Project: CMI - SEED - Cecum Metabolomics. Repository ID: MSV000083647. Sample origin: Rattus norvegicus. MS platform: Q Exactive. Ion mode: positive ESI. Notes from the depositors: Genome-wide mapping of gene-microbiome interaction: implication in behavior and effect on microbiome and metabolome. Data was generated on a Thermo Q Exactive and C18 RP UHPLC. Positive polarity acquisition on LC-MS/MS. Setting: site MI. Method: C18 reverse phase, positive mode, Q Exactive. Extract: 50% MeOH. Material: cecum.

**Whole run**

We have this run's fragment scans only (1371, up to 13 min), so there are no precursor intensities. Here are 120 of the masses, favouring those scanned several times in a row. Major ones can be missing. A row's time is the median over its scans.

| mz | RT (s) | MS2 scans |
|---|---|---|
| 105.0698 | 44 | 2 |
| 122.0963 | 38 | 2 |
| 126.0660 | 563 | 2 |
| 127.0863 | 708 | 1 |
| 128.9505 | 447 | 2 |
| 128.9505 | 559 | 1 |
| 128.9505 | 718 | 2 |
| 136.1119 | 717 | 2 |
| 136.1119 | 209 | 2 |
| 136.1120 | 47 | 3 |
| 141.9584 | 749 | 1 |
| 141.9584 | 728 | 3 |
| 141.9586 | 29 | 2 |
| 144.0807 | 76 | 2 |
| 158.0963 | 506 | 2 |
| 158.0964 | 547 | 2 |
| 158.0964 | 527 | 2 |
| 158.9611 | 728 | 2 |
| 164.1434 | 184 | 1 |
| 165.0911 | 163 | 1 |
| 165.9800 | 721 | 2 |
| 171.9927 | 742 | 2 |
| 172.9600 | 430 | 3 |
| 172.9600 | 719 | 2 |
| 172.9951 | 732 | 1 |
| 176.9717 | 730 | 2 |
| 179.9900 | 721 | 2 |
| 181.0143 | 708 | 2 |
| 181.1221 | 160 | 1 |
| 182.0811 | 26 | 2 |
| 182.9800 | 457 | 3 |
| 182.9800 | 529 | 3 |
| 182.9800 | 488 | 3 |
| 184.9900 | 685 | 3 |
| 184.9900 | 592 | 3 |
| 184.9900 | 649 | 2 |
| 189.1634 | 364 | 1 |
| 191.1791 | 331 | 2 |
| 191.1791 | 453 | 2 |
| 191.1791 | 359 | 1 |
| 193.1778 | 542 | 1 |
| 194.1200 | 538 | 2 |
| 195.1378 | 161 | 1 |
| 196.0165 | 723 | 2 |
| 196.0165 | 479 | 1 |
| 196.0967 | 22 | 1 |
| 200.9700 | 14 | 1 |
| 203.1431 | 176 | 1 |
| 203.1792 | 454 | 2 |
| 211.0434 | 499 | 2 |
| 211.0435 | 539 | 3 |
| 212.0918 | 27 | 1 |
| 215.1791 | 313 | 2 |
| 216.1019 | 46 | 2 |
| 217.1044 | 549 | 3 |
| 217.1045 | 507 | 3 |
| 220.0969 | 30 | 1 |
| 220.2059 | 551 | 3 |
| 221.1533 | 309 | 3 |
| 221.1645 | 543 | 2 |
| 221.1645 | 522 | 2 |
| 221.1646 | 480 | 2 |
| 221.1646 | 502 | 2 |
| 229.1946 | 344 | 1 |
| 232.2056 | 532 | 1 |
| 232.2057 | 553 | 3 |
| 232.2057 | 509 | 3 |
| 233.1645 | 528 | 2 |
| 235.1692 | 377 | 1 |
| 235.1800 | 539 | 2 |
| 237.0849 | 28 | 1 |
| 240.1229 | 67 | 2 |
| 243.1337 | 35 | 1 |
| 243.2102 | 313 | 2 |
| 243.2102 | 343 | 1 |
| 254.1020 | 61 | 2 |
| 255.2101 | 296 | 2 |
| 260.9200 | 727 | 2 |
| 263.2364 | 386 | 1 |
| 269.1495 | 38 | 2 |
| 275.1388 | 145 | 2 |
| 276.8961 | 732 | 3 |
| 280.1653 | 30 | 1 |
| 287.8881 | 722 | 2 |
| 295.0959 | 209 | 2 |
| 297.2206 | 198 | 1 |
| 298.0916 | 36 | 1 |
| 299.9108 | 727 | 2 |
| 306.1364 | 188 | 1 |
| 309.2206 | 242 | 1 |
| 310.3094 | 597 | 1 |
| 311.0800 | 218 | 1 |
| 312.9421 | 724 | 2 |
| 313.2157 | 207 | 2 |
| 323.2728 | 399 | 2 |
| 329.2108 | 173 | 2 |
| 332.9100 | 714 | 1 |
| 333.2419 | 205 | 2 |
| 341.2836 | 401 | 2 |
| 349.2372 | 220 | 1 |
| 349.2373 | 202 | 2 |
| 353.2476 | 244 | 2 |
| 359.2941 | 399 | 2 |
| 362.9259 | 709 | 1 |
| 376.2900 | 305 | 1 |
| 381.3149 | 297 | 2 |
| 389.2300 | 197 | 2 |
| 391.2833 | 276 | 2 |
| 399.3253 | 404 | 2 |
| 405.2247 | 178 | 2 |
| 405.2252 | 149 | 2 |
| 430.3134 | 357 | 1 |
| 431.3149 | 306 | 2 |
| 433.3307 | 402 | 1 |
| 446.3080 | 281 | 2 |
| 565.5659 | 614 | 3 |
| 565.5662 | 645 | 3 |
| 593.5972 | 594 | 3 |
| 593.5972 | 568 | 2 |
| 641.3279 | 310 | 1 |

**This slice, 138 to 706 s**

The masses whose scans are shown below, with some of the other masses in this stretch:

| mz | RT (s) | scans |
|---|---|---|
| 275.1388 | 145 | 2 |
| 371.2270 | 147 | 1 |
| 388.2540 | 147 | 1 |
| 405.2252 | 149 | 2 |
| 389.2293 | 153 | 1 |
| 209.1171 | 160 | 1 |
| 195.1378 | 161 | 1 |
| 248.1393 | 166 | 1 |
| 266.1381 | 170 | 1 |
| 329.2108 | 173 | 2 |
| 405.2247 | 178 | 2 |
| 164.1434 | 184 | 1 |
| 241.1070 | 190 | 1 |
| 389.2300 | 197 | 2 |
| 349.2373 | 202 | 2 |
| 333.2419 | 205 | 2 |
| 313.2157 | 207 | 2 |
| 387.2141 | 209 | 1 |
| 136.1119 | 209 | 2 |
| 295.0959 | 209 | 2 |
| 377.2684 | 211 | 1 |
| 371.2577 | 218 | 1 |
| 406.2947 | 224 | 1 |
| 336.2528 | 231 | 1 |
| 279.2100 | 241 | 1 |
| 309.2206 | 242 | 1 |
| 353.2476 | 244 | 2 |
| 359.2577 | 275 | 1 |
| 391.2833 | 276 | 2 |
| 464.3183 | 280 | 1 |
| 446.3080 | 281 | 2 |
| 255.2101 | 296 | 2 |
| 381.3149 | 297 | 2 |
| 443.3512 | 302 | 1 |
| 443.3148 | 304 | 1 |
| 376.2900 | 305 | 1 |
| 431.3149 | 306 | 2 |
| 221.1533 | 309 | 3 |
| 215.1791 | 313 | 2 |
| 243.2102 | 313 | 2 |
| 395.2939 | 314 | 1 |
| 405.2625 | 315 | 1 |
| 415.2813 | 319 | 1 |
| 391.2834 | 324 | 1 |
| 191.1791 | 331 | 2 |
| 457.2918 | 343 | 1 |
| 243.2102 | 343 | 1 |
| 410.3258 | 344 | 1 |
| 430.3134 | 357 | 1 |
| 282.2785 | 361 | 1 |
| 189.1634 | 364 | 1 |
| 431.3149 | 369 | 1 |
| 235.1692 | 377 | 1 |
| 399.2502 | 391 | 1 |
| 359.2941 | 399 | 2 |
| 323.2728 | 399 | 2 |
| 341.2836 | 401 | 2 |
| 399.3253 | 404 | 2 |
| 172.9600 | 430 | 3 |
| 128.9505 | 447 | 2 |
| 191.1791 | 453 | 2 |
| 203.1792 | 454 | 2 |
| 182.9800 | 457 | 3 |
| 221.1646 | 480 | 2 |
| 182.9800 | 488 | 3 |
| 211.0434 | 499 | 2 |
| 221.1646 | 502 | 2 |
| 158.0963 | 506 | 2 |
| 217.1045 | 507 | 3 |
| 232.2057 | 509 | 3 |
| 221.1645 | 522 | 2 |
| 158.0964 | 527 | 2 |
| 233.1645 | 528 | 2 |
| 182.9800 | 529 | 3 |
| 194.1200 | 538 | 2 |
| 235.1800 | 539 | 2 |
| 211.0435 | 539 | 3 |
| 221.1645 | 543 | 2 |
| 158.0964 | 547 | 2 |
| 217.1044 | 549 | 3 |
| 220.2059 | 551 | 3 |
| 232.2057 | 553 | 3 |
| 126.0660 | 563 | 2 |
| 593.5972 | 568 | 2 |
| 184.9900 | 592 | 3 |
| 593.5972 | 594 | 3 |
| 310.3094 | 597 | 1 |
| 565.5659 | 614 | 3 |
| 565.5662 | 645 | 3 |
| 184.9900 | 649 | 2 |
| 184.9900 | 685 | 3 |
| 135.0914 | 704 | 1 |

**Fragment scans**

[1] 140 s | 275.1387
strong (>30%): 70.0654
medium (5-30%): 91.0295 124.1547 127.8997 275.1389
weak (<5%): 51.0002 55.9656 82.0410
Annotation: C15H19N2O3+; most likely C15H18N2O3 as [M+H]+. No structure assigned. This scan alone may not settle the call. Confidence 0.89.
Annotated peaks:
70.0654 C4H8N+
91.0295 C5H3N2+
275.1389 precursor

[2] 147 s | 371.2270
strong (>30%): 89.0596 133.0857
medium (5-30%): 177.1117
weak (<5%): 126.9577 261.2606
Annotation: Octaethylene glycol, OCCOCCOCCOCCOCCOCCOCCOCCO; C16H34O9, [M+H]+. No standard was run. Confidence 0.92. Likely class: Organooxygen compounds.
Annotated peaks:
89.0596 C4H9O2+ from *CCOCCO
133.0857 C6H13O3+ from *CCOCCOCCO
177.1117 C8H17O4+ from *CCOCCOCCOCCO
Chance of each structure for C16H34O9 [M+H]+:
Octaethylene glycol, OCCOCCOCCOCCOCCOCCOCCOCCO, p=92%
something else, p=8%

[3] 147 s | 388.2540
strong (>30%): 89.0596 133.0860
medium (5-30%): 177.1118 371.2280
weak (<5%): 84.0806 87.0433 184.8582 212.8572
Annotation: Elutes with scan 2, and together they fit one molecule, C16H34O9, as [M+H]+ there and [M+NH4]+ here. Octaethylene glycol, OCCOCCOCCOCCOCCOCCOCCOCCO; C16H34O9, [M+NH4]+. No standard was run. Confidence 0.91.
Annotated peaks:
89.0596 C4H9O2+ from *CCOCCO
133.0860 C6H13O3+ from *CCOCCOCCO
177.1118 C8H17O4+ from *CCOCCOCCOCCO
371.2280 C16H35O9+ (NH3 lost)
Chance of each structure for C16H34O9 [M+NH4]+:
Octaethylene glycol, OCCOCCOCCOCCOCCOCCOCCOCCO, p=91%
something else, p=9%

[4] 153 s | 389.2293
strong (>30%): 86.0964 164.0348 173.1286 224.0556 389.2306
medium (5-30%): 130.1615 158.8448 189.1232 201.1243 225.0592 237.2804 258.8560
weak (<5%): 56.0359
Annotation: By mass alone: 173.1286 C8H17N2O2+, 86.0964 C5H12N+. Commonly read as 86.0964 (leucine or isoleucine immonium), though other structures fit. No confident formula. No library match.

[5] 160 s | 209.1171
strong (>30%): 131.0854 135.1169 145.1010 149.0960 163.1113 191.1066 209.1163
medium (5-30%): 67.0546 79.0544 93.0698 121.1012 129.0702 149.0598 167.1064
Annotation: C12H17O3+; most likely C12H16O3 as [M+H]+. No structure assigned. Confidence 0.82.
Annotated peaks:
67.0546 C5H7+
79.0544 C6H7+
93.0698 C7H9+
121.1012 C9H13+ (C3H4O3 lost)
129.0702 C10H9+
131.0854 C10H11+ (C2H6O3 lost)
135.1169 C10H15+ (C2H2O3 lost)
145.1010 C11H13+ (CH2O2 + H2O lost)
149.0598 C9H9O2+ (C3H8O lost)
149.0960 C10H13O+ (C2H4O2 lost)
163.1113 C11H15O+ (CH2O2 lost)
167.1064 C10H15O2+ (C2H2O lost)
191.1066 C12H15O2+ (H2O lost)
209.1163 precursor

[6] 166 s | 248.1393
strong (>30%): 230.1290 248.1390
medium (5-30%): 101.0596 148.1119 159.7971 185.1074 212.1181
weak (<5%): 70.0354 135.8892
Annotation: C13H18N3O2+; most likely C13H17N3O2 as [M+H]+. No structure assigned. Confidence 0.71.
Annotated peaks:
101.0596 C5H9O2+
148.1119 C10H14N+
185.1074 C12H13N2+ (CH5NO2 lost)
212.1181 C13H14N3+ (2 H2O lost)
230.1290 C13H16N3O+ (H2O lost)
248.1390 precursor
Chance of each structure for C13H17N3O2 [M+H]+:
OC12ONC(c3ccccn3)C1N1CCC2CC1, p=6%
5-[(3-cyano-4,6-dimethyl-2-pyridinyl)amino]pentanoic acid, Cc1cc(C)c(C#N)c(NCCCCC(=O)O)n1, p=4%
something else, p=90%

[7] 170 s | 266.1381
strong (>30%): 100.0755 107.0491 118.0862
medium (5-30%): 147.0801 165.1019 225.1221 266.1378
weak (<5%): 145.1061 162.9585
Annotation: The ion is C14H20NO4+. Confidence 1.00.
Annotated peaks:
100.0755 C5H10NO+
107.0491 C7H7O+
118.0862 C5H12NO2+
147.0801 C10H11O+
266.1378 precursor

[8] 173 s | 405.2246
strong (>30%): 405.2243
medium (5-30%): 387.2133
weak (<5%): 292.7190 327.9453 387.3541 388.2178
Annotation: The ion is C21H34NaO6+. Confidence 0.95.
Annotated peaks:
387.2133 C21H32NaO5+ (H2O lost)
405.2243 precursor
Chance of each structure for C21H34O6 [M+Na]+:
Bicycloalternarene B, CC(=CCCC(C)(O)C1CC2=C(CCC(O)C2=O)O1)CCC(O)C(C)(C)O, p=24%
Bicycloalternarene A, CC(C)=CCCC(C)(O)C(O)CCC(C)(O)C1CC2=C(CCC(O)C2=O)O1, p=6%
something else, p=70%

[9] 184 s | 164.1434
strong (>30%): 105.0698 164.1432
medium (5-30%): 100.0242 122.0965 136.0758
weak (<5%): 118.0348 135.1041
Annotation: C11H18N+; most likely C11H17N as [M+H]+. No structure assigned. Confidence 0.97.
Annotated peaks:
105.0698 C8H9+ (C3H9N lost)
122.0965 C8H12N+ (C3H6 lost)
164.1432 precursor
Chance of each structure for C11H17N [M+H]+:
N-(2-phenylethyl)propan-2-amine, CC(C)NCCc1ccccc1, p=21%
something else, p=79%

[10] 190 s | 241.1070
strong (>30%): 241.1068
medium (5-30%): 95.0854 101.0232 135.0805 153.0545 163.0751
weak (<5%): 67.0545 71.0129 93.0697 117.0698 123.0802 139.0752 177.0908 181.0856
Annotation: C12H17O5+; most likely C12H16O5 as [M+H]+. No structure assigned. Confidence 0.97.
Annotated peaks:
67.0545 C5H7+
71.0129 C3H3O2+
93.0697 C7H9+
95.0854 C7H11+
101.0232 C4H5O3+
117.0698 C9H9+
123.0802 C8H11O+
135.0805 C9H11O+
139.0752 C8H11O2+
153.0545 C8H9O3+ (C4H8O2 lost)
163.0751 C10H11O2+ (C2H6O3 lost)
177.0908 C11H13O2+ (CH2O2 + H2O lost)
181.0856 C10H13O3+ (C2H4O2 lost)
241.1068 precursor

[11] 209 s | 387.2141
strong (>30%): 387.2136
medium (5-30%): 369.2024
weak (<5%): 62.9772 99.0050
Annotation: The ion is C21H32NaO5+. Confidence 0.91.
Annotated peaks:
99.0050 C2H4NaO3+
369.2024 C21H30NaO4+ (H2O lost)
387.2136 precursor

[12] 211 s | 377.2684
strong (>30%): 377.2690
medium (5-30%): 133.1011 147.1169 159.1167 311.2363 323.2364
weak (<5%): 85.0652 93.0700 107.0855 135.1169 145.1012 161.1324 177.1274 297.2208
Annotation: The ion is C23H37O4+. Confidence 1.00.
Annotated peaks:
85.0652 C5H9O+
93.0700 C7H9+
107.0855 C8H11+
133.1011 C10H13+
135.1169 C10H15+
145.1012 C11H13+
147.1169 C11H15+
159.1167 C12H15+
161.1324 C12H17+
177.1274 C12H17O+
297.2208 C21H29O+
311.2363 C22H31O+
323.2364 C23H31O+ (3 H2O lost)
377.2690 precursor

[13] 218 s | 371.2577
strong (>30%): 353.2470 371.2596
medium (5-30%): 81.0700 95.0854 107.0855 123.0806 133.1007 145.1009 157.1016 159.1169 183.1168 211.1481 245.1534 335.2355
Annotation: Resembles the [M+H-2H2O]+ spectrum of 3a,4b,7a-trihydroxy-5b-cholanoic acid (CC(CCC(=O)O)C1CCC2C3C(O)CC4C(O)C(O)CCC4(C)C3CCC12C, m/z 373.2737); the precursor differs by -H2. That gives C24H35O3+. The formula is firmer than the structure.
Annotated peaks:
95.0854 C7H11+
107.0855 C8H11+
133.1007 C10H13+
145.1009 C11H13+
157.1016 C12H13+
159.1169 C12H15+
183.1168 C14H15+
211.1481 C16H19+
245.1534 C16H21O2+
335.2355 C24H31O+ (2 H2O lost)
353.2470 C24H33O2+ (H2O lost)
371.2596 precursor

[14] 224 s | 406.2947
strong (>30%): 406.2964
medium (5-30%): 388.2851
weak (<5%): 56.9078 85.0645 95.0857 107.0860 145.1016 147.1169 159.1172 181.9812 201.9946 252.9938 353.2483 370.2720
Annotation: C24H40NO4+; most likely C24H39NO4 as [M+H]+. No structure assigned. Confidence 0.83.
Annotated peaks:
85.0645 C5H9O+
95.0857 C7H11+
107.0860 C8H11+
145.1016 C11H13+
147.1169 C11H15+
159.1172 C12H15+
353.2483 C24H33O2+ (2 H2O + NH3 lost)
388.2851 C24H38NO3+ (H2O lost)
406.2964 precursor
Chance of each structure for C24H39NO4 [M+H]+:
CC(CCC(=O)O)C1CCC2C3NC(=O)CC4CC(O)CCC4(C)C3CCC12C, p=14%
CC(CCC(=O)O)C1CCC2C3C(=NO)CC4CC(O)CCC4(C)C3CCC12C, p=10%
CC(CCC(=O)O)C1CCC2C3CCC4CC(O)CCC4(C)C3CC(=O)NC12C, p=4%
something else, p=72%

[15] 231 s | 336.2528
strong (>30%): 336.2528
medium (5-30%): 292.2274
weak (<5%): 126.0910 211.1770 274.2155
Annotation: The ion is C20H34NO3+. Confidence 0.99.
Annotated peaks:
126.0910 C7H12NO+
274.2155 C18H28NO+ (C2H6O2 lost)
292.2274 C18H30NO2+ (C2H4O lost)
336.2528 precursor
Chance of each structure for C20H33NO3 [M+H]+:
CCCCC(=NOCC)C1=C(O)CC(C2CCCCCC2)CC1=O, p=24%
something else, p=76%

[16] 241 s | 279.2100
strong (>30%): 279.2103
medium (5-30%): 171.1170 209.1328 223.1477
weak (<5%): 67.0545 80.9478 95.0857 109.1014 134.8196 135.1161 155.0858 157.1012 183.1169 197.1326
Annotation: Ion formula probably C21H27+. Possibly formed in the source. Confidence 0.65.
Annotated peaks:
67.0545 C5H7+
95.0857 C7H11+
109.1014 C8H13+
135.1161 C10H15+
155.0858 C12H11+
157.1012 C12H13+
171.1170 C13H15+
183.1169 C14H15+ (C7H12 lost)
197.1326 C15H17+ (C6H10 lost)
209.1328 C16H17+ (C5H10 lost)
223.1477 C17H19+ (C4H8 lost)
279.2103 precursor

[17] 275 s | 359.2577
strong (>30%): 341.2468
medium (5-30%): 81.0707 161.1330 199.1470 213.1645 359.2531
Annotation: The ion is C23H35O3+. Confidence 0.99.
Annotated peaks:
81.0707 C6H9+
161.1330 C12H17+
199.1470 C15H19+
213.1645 C16H21+
341.2468 C23H33O2+ (H2O lost)

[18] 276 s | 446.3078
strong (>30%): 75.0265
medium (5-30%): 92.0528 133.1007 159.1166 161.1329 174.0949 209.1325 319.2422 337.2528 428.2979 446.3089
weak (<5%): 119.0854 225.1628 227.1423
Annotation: Ion formula probably C27H44NO2S+. Confidence 0.51.
Annotated peaks:
75.0265 C3H7S+
92.0528 C3H10NS+
119.0854 C9H11+
133.1007 C10H13+
159.1166 C12H15+
161.1329 C12H17+
174.0949 C8H16NOS+
209.1325 C16H17+
225.1628 C17H21+
227.1423 C16H19O+
319.2422 C24H31+
337.2528 C24H33O+
428.2979 C27H42NOS+ (H2O lost)
446.3089 precursor

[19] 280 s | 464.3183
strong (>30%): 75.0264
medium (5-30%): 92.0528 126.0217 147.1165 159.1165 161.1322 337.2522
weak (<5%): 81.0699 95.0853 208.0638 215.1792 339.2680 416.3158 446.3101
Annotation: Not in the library, but it fragments like a known compound (CSCCNC1CCC2(C)C(C1)CC(O)C1C2CC(O)C2(C)C(C(C)CCC(=O)O)CCC12) offset by -18.0106 = -H2O. That gives C27H46NO3S+. The scaffold is a hypothesis.
Annotated peaks:
75.0264 C3H7S+
81.0699 C6H9+
92.0528 C3H10NS+
95.0853 C7H11+
147.1165 C11H15+
159.1165 C12H15+
161.1322 C12H17+
337.2522 C24H33O+

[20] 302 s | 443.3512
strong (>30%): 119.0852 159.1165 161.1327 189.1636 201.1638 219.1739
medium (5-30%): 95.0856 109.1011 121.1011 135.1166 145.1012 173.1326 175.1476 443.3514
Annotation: Level 3: related to the [M+H-H2O]+ ion of Asiatic Acid, CC1CCC2(C(=O)O)CCC3(C)C(=CCC4C5(C)CC(O)C(O)C(C)(CO)C5CCC43C)C2C1C, with -CO (-27.9949 Da). That gives C29H47O3+. The link is tentative.
Annotated peaks:
95.0856 C7H11+
109.1011 C8H13+
119.0852 C9H11+
121.1011 C9H13+
135.1166 C10H15+
145.1012 C11H13+
159.1165 C12H15+
161.1327 C12H17+
173.1326 C13H17+
175.1476 C13H19+
189.1636 C14H21+
201.1638 C15H21+
219.1739 C15H23O+
443.3514 precursor

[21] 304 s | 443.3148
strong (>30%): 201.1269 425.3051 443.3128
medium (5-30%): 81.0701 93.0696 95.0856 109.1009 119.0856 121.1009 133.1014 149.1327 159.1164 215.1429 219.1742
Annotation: The ion is C28H43O4+. Confidence 0.99.
Annotated peaks:
81.0701 C6H9+
93.0696 C7H9+
95.0856 C7H11+
109.1009 C8H13+
119.0856 C9H11+
121.1009 C9H13+
133.1014 C10H13+
149.1327 C11H17+
159.1164 C12H15+
201.1269 C14H17O+
215.1429 C15H19O+
219.1742 C15H23O+
425.3051 C28H41O3+ (H2O lost)
443.3128 precursor

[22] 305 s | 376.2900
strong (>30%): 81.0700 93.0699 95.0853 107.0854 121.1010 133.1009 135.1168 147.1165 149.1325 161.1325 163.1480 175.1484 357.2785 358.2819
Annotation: By mass alone: 163.1480 C12H19+, 161.1325 C12H17+, 149.1325 C11H17+, 147.1165 C11H15+, 135.1168 C10H15+, 133.1009 C10H13+, 121.1010 C9H13+, 107.0854 C8H11+, 95.0853 C7H11+, 93.0699 C7H9+, 81.0700 C6H9+. No confident formula. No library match.

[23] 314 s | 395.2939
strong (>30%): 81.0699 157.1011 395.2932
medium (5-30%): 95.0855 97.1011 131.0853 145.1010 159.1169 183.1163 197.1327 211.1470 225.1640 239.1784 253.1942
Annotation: The ion is C27H39O2+. Confidence 0.99.
Annotated peaks:
81.0699 C6H9+
95.0855 C7H11+
97.1011 C7H13+
131.0853 C10H11+
145.1010 C11H13+
157.1011 C12H13+
159.1169 C12H15+
183.1163 C14H15+
197.1327 C15H17+
211.1470 C16H19+
225.1640 C17H21+
239.1784 C18H23+
253.1942 C19H25+
395.2932 precursor

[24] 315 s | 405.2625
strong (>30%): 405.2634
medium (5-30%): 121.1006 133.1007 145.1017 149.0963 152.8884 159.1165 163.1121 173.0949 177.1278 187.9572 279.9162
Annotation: The ion is C24H37O5+. Confidence 0.92.
Annotated peaks:
121.1006 C9H13+
133.1007 C10H13+
145.1017 C11H13+
149.0963 C10H13O+
159.1165 C12H15+
163.1121 C11H15O+
177.1278 C12H17O+
405.2634 precursor
Chance of each structure for C24H36O5 [M+H]+:
COC(=O)C1(C)CCCC2(C)C1CCC13OCC(CC21)C(=C(C)C)C3OC(C)=O, p=11%
CC12CCC3(CC1CC(C=O)C1C2CCC2(C)C1CCC21OCCO1)OCCO3, p=4%
CCOC1=CC2=CCC3C(C(O)CC4(C)C3CCC4(O)CCC(=O)O)C2(C)CC1, p=4%
something else, p=81%

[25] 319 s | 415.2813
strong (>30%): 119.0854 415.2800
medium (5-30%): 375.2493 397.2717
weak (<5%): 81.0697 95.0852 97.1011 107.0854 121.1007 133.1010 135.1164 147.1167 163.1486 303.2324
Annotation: C24H40NaO4+; most likely C24H40O4 as [M+Na]+. No structure assigned. Confidence 0.94.
Annotated peaks:
81.0697 C6H9+
95.0852 C7H11+
97.1011 C7H13+
107.0854 C8H11+
119.0854 C9H11+
121.1007 C9H13+
133.1010 C10H13+
135.1164 C10H15+
147.1167 C11H15+
163.1486 C12H19+
303.2324 C20H31O2+
375.2493 C21H36NaO4+ (C3H4 lost)
397.2717 C24H38NaO3+ (H2O lost)
415.2800 precursor
Chance of each structure for C24H40O4 [M+Na]+:
3-keto Petromyzonol, CC(CCCO)C1CCC2C3C(O)CC4CC(=O)CCC4(C)C3CC(O)C12C, p=6%
Deoxycholic acid, CC(CCC(=O)O)C1CCC2C3CCC4CC(O)CCC4(C)C3CC(O)C12C, p=5%
CC(CCC(=O)O)C1CCC2C3CCC4CC(O)CCC4(C)C3C(O)CC12C, p=3%
something else, p=86%

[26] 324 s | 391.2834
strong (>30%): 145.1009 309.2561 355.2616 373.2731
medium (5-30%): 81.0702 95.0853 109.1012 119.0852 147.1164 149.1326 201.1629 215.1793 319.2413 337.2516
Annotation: Tentatively 12-Ketolithocholic acid, CC(CCC(=O)O)C1CCC2C3CCC4CC(O)CCC4(C)C3CC(=O)C12C (C24H38O4, [M+H]+). Confidence 0.65. Likely class: Steroids and steroid derivatives.
Annotated peaks:
81.0702 C6H9+
95.0853 C7H11+
109.1012 C8H13+
119.0852 C9H11+
145.1009 C11H13+
147.1164 C11H15+
149.1326 C11H17+
201.1629 C15H21+
215.1793 C16H23+
319.2413 C24H31+
337.2516 C24H33O+ (3 H2O lost)
355.2616 C24H35O2+ (2 H2O lost)
373.2731 C24H37O3+ (H2O lost)
Chance of each structure for C24H38O4 [M+H]+:
12-Ketolithocholic acid, CC(CCC(=O)O)C1CCC2C3CCC4CC(O)CCC4(C)C3CC(=O)C12C, p=65%
3beta-Hydroxy-11-oxo-5beta-cholan-24-oic Acid, CC(CCC(=O)O)C1CCC2C3CCC4CC(O)CCC4(C)C3C(=O)CC12C, p=4%
7beta-Hydroxy-12-oxo-5beta-cholan-24-oic Acid, CC(CCC(=O)O)C1CCC2C3C(O)CC4CCCCC4(C)C3CC(=O)C12C, p=4%
3a,7k-chenodeoxy-cholic-acid, CC(CCC(=O)O)C1CCC2C3C(=O)CC4CC(O)CCC4(C)C3CCC12C, p=3%
something else, p=24%

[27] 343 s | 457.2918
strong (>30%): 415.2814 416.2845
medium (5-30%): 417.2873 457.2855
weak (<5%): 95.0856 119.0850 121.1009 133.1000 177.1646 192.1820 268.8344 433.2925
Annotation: C26H42NaO5+; most likely C26H42O5 as [M+Na]+. No structure assigned. Confidence 0.91.
Annotated peaks:
415.2814 C24H40NaO4+ (C2H2O lost)

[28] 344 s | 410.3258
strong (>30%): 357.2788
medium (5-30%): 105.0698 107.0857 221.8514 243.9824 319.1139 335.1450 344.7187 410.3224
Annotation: The ion is C24H44NO4+. Confidence 0.99. Likely class: Steroids and steroid derivatives.
Annotated peaks:
105.0698 C8H9+
107.0857 C8H11+
357.2788 C24H37O2+ (2 H2O + NH3 lost)
410.3224 precursor
Chance of each structure for C24H40O4 [M+NH4]+:
Hyodeoxycholic acid, CC(CCC(=O)O)C1CCC2C3CC(O)C4CC(O)CCC4(C)C3CCC12C, p=30%
CC(CC(=O)O)C1CCC2C3CC(O)CC4CC(O)CCC4(C)C3CCC12C, p=5%
Isodeoxycholic acid, CC(CCC(=O)O)C1CCC2C3C(O)CC4CCCCC4(C)C3CC(O)C12C, p=4%
something else, p=61%

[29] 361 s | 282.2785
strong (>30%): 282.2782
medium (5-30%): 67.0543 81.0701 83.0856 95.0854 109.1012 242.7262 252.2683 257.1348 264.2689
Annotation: The ion is C18H36NO+. Confidence 1.00.
Annotated peaks:
67.0543 C5H7+
81.0701 C6H9+
83.0856 C6H11+
95.0854 C7H11+
109.1012 C8H13+
252.2683 C17H34N+ (CH2O lost)
264.2689 C18H34N+ (H2O lost)
282.2782 precursor

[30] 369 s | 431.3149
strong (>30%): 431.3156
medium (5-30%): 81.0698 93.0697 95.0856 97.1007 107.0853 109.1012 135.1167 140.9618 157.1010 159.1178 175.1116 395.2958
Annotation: C27H43O4+; most likely C27H42O4 as [M+H]+. No structure assigned. Confidence 0.84. Likely class: Steroids and steroid derivatives.
Annotated peaks:
81.0698 C6H9+
93.0697 C7H9+
95.0856 C7H11+
97.1007 C7H13+
107.0853 C8H11+
109.1012 C8H13+
135.1167 C10H15+
157.1010 C12H13+
175.1116 C12H15O+
431.3156 precursor
Chance of each structure for C27H42O4 [M+H]+:
3beta-hydroxycholest-5-en-7-one-26-oate, CC(CCCC(C)C1CCC2C3C(=O)C=C4CC(O)CCC4(C)C3CCC12C)C(=O)O, p=38%
CC1CCC(C(C)C2CCC3C4=CC(=O)C5CC(O)CCC5(C)C4CCC32C)OC1O, p=5%
laxogenin, CC1CCC2(OC1)OC1CC3C4CC(=O)C5CC(O)CCC5(C)C4CCC3(C)C1C2C, p=3%
something else, p=54%

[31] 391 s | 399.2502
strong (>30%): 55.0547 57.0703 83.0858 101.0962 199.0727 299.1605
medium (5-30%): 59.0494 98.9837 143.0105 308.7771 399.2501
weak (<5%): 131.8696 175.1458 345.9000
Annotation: The ion is C18H40O7P+. Confidence 1.00. Likely class: Organic phosphoric acids and derivatives.
Annotated peaks:
55.0547 C4H7+
57.0703 C4H9+
59.0494 C3H7O+
83.0858 C6H11+
98.9837 H4O4P+
101.0962 C6H13O+
143.0105 C2H8O5P+
199.0727 C6H16O5P+
299.1605 C12H28O6P+
399.2501 precursor

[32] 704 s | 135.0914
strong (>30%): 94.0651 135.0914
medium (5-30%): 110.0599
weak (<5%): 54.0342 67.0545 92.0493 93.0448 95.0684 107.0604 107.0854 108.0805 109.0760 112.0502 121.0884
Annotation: The ion is C8H11N2+. Confidence 0.99.
Annotated peaks:
54.0342 C3H4N+ (C5H7N lost)
67.0545 C5H7+ (C3H4N2 lost)
92.0493 C6H6N+ (C2H5N lost)
93.0448 C5H5N2+ (C3H6 lost)
94.0651 C6H8N+ (C2H3N lost)
107.0604 C6H7N2+ (C2H4 lost)
108.0805 C7H10N+ (HCN lost)
109.0760 C6H9N2+ (C2H2 lost)
135.0914 precursor

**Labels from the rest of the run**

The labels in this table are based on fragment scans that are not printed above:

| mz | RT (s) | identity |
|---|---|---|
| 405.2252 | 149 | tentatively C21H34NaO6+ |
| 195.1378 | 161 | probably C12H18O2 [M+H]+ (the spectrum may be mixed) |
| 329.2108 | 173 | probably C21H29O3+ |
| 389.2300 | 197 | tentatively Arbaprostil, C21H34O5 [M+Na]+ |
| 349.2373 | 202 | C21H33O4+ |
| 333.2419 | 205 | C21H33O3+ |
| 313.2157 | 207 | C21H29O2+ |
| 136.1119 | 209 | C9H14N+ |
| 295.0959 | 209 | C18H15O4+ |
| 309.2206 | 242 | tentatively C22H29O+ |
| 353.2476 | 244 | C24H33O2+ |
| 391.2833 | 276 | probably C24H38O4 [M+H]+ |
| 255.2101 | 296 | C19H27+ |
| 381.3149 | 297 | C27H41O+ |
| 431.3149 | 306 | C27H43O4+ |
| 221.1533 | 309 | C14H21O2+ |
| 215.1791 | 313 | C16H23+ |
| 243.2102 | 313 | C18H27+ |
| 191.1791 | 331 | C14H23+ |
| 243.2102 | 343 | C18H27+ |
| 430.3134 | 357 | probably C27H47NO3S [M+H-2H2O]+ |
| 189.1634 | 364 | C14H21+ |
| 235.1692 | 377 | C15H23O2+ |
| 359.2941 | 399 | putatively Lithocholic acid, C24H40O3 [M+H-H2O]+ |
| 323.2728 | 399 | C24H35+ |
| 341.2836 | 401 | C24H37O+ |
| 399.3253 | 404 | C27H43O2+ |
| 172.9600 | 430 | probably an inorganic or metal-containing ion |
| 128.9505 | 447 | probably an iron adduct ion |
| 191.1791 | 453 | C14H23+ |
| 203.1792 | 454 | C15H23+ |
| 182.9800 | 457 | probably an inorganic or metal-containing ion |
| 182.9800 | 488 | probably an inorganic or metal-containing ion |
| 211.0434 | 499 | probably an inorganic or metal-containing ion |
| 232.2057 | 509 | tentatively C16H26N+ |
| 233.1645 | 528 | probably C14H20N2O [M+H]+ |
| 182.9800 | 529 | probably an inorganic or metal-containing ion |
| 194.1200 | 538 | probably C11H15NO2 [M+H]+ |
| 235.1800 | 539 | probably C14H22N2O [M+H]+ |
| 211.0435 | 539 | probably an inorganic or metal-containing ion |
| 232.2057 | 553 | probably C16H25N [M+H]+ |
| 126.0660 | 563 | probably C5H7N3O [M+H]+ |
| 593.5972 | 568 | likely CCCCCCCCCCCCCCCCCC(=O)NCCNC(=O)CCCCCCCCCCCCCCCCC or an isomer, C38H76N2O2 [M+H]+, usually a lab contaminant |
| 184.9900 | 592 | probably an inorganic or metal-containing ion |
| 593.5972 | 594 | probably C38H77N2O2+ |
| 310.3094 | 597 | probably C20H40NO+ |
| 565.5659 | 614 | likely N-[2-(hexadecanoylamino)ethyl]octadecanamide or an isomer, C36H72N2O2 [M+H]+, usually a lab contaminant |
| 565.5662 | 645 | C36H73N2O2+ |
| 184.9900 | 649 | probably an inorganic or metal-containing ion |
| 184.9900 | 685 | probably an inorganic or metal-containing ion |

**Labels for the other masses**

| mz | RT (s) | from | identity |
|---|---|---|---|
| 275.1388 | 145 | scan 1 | probably C15H18N2O3 [M+H]+ |
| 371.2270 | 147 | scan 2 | Octaethylene glycol, C16H34O9 [M+H]+, usually a lab contaminant |
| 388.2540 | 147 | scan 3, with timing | probably [M+NH4]+ of the molecule that gives 371.2270 (Octaethylene glycol), usually a lab contaminant |
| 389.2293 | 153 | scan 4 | not assigned |
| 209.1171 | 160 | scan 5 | probably C12H16O3 [M+H]+ |
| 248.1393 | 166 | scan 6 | probably C13H17N3O2 [M+H]+ |
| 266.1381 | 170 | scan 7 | C14H20NO4+ |
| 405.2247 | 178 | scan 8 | C21H34NaO6+ |
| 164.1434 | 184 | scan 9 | probably C11H17N [M+H]+ |
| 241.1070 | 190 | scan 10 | probably C12H16O5 [M+H]+ |
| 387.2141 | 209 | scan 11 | C21H32NaO5+ |
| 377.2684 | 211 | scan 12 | C23H37O4+ |
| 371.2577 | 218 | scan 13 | C24H35O3+ |
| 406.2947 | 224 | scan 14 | probably C24H39NO4 [M+H]+ |
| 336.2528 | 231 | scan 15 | C20H34NO3+ |
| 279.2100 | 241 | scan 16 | tentatively C21H27+ |
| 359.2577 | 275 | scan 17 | C23H35O3+ |
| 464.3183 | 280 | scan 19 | C27H46NO3S+ |
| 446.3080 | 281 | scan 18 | tentatively C27H44NO2S+ |
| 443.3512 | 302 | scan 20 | C29H47O3+ |
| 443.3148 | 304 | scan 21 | C28H43O4+ |
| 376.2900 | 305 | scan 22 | not assigned |
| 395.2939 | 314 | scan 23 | C27H39O2+ |
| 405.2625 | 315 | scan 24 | C24H37O5+ |
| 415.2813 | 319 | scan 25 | probably C24H40O4 [M+Na]+ |
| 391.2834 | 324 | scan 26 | tentatively 12-Ketolithocholic acid, C24H38O4 [M+H]+ |
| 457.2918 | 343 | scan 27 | probably C26H42O5 [M+Na]+ |
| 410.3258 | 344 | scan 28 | C24H44NO4+ |
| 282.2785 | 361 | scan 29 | C18H36NO+ |
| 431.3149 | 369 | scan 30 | probably C27H42O4 [M+H]+ |
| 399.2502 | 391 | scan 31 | C18H40O7P+ |
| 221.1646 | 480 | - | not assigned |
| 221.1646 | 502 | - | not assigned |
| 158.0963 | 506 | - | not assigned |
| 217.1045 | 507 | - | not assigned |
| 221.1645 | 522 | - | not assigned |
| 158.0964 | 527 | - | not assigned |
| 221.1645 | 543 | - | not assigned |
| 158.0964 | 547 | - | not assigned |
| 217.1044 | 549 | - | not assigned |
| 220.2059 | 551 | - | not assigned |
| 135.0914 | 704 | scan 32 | C8H11N2+ |

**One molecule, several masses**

- At 147 s, 2 masses probably come from one molecule, Octaethylene glycol (C16H34O9), usually a lab contaminant: 371.2270 [M+H]+ and 388.2540 [M+NH4]+.